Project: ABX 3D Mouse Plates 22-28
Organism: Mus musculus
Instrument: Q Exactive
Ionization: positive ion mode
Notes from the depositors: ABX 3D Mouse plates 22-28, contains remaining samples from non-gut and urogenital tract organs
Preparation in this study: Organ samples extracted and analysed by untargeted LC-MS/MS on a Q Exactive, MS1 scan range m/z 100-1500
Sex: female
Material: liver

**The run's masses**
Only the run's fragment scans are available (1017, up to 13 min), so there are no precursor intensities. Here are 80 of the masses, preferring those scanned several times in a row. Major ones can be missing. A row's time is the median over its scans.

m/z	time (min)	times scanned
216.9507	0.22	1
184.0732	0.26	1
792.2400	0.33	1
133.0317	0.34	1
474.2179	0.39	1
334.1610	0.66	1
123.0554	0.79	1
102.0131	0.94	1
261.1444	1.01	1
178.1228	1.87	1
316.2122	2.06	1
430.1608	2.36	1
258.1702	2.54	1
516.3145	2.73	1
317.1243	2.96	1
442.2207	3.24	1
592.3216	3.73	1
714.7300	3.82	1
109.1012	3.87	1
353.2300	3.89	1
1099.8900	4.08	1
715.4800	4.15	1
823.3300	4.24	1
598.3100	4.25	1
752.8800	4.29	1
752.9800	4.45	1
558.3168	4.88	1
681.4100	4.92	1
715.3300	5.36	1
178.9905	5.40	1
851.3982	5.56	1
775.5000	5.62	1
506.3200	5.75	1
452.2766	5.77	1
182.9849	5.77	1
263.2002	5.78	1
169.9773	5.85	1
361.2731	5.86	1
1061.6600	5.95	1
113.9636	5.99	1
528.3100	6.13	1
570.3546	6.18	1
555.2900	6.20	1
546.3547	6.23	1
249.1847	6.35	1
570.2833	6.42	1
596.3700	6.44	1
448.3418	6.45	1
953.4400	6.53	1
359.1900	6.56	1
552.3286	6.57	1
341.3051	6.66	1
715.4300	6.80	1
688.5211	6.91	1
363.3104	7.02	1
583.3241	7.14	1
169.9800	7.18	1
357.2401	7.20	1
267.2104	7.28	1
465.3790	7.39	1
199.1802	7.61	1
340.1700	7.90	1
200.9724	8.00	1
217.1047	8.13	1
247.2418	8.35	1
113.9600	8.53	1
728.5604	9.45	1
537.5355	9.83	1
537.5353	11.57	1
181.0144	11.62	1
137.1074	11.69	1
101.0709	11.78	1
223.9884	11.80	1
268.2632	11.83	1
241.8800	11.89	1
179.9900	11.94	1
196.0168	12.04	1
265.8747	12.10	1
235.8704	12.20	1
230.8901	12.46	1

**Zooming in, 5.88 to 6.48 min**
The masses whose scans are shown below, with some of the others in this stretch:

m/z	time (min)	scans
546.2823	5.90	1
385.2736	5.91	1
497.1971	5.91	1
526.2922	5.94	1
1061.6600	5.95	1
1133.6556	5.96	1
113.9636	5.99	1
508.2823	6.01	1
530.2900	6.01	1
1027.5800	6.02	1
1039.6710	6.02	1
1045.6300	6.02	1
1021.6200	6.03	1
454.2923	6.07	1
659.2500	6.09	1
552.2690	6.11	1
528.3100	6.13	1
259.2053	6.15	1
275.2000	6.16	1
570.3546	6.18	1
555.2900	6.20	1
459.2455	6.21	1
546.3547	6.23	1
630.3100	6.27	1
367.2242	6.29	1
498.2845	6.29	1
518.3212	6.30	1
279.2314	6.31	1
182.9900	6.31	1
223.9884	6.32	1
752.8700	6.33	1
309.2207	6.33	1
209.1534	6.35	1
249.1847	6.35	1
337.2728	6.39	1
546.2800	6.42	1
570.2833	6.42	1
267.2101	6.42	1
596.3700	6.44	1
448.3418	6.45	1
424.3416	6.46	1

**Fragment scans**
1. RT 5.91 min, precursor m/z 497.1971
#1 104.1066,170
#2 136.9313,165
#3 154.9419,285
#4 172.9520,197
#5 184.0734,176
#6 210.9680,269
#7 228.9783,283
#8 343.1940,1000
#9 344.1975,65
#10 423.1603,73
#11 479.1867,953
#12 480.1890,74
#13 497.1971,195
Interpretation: Precursor loses H2O to 479.1867. Fragments with one fitting formula: 104.1066 C5H14NO+.

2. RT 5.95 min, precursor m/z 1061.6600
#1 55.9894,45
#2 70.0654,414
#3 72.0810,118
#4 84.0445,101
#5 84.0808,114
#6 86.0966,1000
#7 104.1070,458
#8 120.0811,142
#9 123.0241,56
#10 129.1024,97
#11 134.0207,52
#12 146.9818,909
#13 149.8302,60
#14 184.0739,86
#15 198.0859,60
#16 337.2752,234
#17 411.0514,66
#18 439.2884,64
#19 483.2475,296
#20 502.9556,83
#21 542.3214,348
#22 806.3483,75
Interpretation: Fragments with one fitting formula: 129.1024 C6H13N2O+, 120.0811 C8H10N+, 104.1070 C5H14NO+, 86.0966 C5H12N+, 84.0808 C5H10N+, 84.0445 C4H6NO+, 72.0810 C4H10N+, 70.0654 C4H8N+.

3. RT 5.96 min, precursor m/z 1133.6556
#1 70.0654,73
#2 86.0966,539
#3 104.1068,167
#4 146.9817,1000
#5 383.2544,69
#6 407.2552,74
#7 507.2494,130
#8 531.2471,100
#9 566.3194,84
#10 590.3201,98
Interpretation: Fragments with one fitting formula: 104.1068 C5H14NO+, 86.0966 C5H12N+, 70.0654 C4H8N+.

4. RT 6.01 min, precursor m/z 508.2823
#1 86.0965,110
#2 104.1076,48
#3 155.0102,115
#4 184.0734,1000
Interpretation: A weak lead: LPE 22:6, C27H44NO7P, [M+H-H2O]+. Another ion of the same compound would help confirm this. Confidence 0.50.
Peak assignments:
  m/z 86.0965 C5H12N+
  m/z 104.1076 C5H14NO+
  m/z 155.0102 C3H8O5P+
  m/z 184.0734 C5H15NO4P+

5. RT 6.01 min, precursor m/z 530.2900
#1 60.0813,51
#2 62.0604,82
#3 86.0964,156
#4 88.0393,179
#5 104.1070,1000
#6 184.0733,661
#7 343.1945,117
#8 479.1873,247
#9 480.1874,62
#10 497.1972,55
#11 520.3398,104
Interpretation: Ranked ion formulas (unconfirmed): C33H40NO5+ 0.63. Assuming C33H40NO5+: assigned ions: 104.1070 C5H14NO+, 88.0393 C3H6NO2+, 86.0964 C5H12N+, 62.0604 C2H8NO+, 60.0813 C3H10N+.

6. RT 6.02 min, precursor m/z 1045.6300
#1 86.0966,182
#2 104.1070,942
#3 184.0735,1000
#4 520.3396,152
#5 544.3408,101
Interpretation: Fragments with one fitting formula: 104.1070 C5H14NO+, 86.0966 C5H12N+.

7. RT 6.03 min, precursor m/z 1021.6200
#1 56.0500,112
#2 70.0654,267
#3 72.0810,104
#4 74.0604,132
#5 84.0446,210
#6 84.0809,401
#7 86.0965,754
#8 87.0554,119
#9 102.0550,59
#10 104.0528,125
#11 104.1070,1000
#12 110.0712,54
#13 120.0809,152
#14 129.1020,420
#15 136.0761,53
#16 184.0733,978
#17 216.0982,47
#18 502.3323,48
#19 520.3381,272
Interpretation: Fragments with one fitting formula: 136.0761 C8H10NO+, 129.1020 C6H13N2O+, 120.0809 C8H10N+, 110.0712 C5H8N3+, 104.1070 C5H14NO+, 102.0550 C4H8NO2+, 87.0554 C3H7N2O+, 86.0965 C5H12N+, 84.0809 C5H10N+, 84.0446 C4H6NO+, 74.0604 C3H8NO+, 72.0810 C4H10N+, 70.0654 C4H8N+, 56.0500 C3H6N+.

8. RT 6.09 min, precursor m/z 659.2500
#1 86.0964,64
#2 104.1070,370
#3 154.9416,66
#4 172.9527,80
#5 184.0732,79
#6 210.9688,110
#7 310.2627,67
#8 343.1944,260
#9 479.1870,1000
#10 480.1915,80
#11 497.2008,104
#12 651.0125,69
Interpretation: Precursor loses C6H12O6 to 479.1870. Fragments with one fitting formula: 104.1070 C5H14NO+, 86.0964 C5H12N+.

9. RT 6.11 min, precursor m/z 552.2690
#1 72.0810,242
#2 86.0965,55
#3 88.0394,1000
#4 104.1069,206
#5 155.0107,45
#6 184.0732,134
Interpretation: Fragments with one fitting formula: 104.1069 C5H14NO+, 88.0394 C3H6NO2+, 86.0965 C5H12N+, 72.0810 C4H10N+.

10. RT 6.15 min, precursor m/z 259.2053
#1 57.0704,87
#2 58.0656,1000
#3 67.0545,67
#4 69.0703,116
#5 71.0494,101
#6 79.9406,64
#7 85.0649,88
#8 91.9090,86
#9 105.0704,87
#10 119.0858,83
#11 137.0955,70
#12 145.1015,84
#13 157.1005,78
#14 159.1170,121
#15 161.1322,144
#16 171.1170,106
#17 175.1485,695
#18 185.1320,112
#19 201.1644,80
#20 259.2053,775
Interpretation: Ion formula C18H27O+; adduct and structure open. Confidence 0.99.
Peak assignments:
  m/z 57.0704 C4H9+
  m/z 67.0545 C5H7+
  m/z 69.0703 C5H9+
  m/z 71.0494 C4H7O+
  m/z 85.0649 C5H9O+
  m/z 105.0704 C8H9+
  m/z 119.0858 C9H11+
  m/z 137.0955 C9H13O+
  m/z 145.1015 C11H13+
  m/z 157.1005 C12H13+
  m/z 159.1170 C12H15+
  m/z 161.1322 C12H17+ loss of C6H10O
  m/z 171.1170 C13H15+ loss of C5H12O
  m/z 175.1485 C13H19+ loss of C5H8O
  m/z 185.1320 C14H17+ loss of C4H10O
  m/z 201.1644 C15H21+ loss of C3H6O
  m/z 259.2053 C18H27O+ precursor

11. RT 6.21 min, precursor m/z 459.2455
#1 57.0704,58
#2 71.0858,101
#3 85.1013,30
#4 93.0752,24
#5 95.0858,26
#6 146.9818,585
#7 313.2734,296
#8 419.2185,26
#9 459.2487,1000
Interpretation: Tentative composition C21H41NaO7P+. Confidence 0.59.
Peak assignments:
  m/z 57.0704 C4H9+
  m/z 71.0858 C5H11+
  m/z 85.1013 C6H13+
  m/z 95.0858 C7H11+
  m/z 146.9818 C2H5NaO4P+
  m/z 313.2734 C19H37O3+
  m/z 459.2487 C21H41NaO7P+ precursor
Chance of each structure for C21H41O7P [M+Na]+:
  CCCCCCCCCCCCCCCC(=O)OCC(O)COP1(=O)OCCO1 (in silico): 12%
  none of these: 88%

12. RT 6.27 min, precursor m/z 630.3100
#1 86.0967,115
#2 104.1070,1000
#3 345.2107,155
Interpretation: Fragments with one fitting formula: 104.1070 C5H14NO+, 86.0967 C5H12N+.

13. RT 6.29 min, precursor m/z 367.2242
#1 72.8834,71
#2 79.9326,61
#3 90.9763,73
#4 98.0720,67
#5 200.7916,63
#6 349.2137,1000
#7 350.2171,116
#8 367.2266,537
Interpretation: Tentative composition C22H32NaO3+. Confidence 0.73.
Peak assignments:
  m/z 349.2137 C22H30NaO2+ loss of H2O
  m/z 367.2266 C22H32NaO3+ precursor

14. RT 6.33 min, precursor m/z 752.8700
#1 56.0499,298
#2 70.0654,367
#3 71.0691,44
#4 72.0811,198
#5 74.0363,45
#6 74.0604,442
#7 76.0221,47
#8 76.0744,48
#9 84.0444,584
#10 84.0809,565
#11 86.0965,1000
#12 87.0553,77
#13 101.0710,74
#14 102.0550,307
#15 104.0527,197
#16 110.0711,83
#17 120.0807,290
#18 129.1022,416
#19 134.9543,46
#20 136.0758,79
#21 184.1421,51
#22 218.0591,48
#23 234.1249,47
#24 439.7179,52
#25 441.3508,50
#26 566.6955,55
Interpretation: Fragments with one fitting formula: 136.0758 C8H10NO+, 129.1022 C6H13N2O+, 120.0807 C8H10N+, 110.0711 C5H8N3+, 102.0550 C4H8NO2+, 101.0710 C4H9N2O+, 87.0553 C3H7N2O+, 86.0965 C5H12N+, 84.0809 C5H10N+, 84.0444 C4H6NO+, 74.0604 C3H8NO+, 72.0811 C4H10N+, 70.0654 C4H8N+, 56.0499 C3H6N+.

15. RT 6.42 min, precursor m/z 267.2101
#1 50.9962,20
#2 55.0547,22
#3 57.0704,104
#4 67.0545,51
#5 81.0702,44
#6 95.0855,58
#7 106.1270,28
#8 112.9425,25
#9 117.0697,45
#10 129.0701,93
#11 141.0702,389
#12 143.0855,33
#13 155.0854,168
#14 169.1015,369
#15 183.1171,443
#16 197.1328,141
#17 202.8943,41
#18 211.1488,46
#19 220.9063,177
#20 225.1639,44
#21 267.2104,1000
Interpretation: Ion formula C20H27+; adduct and structure open. Confidence 0.97.
Peak assignments:
  m/z 55.0547 C4H7+
  m/z 57.0704 C4H9+
  m/z 67.0545 C5H7+
  m/z 81.0702 C6H9+
  m/z 95.0855 C7H11+
  m/z 117.0697 C9H9+
  m/z 129.0701 C10H9+
  m/z 141.0702 C11H9+
  m/z 143.0855 C11H11+
  m/z 155.0854 C12H11+
  m/z 169.1015 C13H13+ loss of C7H14
  m/z 183.1171 C14H15+ loss of C6H12
  m/z 197.1328 C15H17+ loss of C5H10
  m/z 211.1488 C16H19+ loss of C4H8
  m/z 225.1639 C17H21+ loss of C3H6
  m/z 267.2104 C20H27+ precursor
Chance of each structure for C20H28O [M+H-H2O]+:
  Dehydroabietal, CC(C)c1ccc2c(c1)CCC1C(C)(C=O)CCCC21C: 22%
  none of these: 78%

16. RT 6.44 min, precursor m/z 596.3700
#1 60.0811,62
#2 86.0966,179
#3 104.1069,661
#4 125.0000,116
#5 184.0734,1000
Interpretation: Level 3: LPC 24:6 | C32H54NO7P | [M+H]+.
Peak assignments:
  m/z 60.0811 C3H10N+
  m/z 86.0966 C5H12N+
  m/z 104.1069 C5H14NO+
  m/z 125.0000 C2H6O4P+
  m/z 184.0734 C5H15NO4P+

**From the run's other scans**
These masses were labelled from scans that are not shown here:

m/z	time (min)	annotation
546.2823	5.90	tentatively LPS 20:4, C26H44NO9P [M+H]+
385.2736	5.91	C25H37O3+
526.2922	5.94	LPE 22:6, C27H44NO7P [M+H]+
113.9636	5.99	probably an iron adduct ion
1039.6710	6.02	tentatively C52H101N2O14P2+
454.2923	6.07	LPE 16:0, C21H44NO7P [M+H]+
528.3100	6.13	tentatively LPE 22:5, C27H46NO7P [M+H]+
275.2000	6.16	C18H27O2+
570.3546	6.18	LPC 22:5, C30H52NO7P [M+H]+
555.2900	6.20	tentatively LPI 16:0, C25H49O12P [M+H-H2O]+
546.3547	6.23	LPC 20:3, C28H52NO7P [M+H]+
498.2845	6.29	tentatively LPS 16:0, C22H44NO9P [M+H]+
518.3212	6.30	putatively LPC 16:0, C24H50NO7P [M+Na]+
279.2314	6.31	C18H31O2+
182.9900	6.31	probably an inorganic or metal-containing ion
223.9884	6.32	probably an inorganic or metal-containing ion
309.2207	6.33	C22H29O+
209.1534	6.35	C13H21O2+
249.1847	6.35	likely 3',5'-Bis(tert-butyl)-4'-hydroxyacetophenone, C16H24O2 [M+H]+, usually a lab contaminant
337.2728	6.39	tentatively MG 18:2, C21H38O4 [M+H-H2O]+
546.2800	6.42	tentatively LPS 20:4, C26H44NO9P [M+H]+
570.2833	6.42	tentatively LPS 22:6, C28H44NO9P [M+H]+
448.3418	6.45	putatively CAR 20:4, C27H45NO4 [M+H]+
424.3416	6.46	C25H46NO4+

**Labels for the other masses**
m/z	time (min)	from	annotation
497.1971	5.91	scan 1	not assigned
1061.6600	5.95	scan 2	not assigned
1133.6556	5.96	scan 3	not assigned
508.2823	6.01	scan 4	tentatively LPE 22:6, C27H44NO7P [M+H-H2O]+
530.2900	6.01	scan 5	not assigned
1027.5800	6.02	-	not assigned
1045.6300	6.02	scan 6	not assigned
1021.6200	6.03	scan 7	not assigned
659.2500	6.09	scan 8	not assigned
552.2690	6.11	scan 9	not assigned
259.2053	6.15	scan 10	C18H27O+
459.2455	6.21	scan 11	tentatively C21H41NaO7P+
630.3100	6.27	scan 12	not assigned
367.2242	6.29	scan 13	tentatively C22H32NaO3+
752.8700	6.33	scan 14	not assigned
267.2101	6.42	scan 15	C20H27+
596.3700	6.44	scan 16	LPC 24:6, C32H54NO7P [M+H]+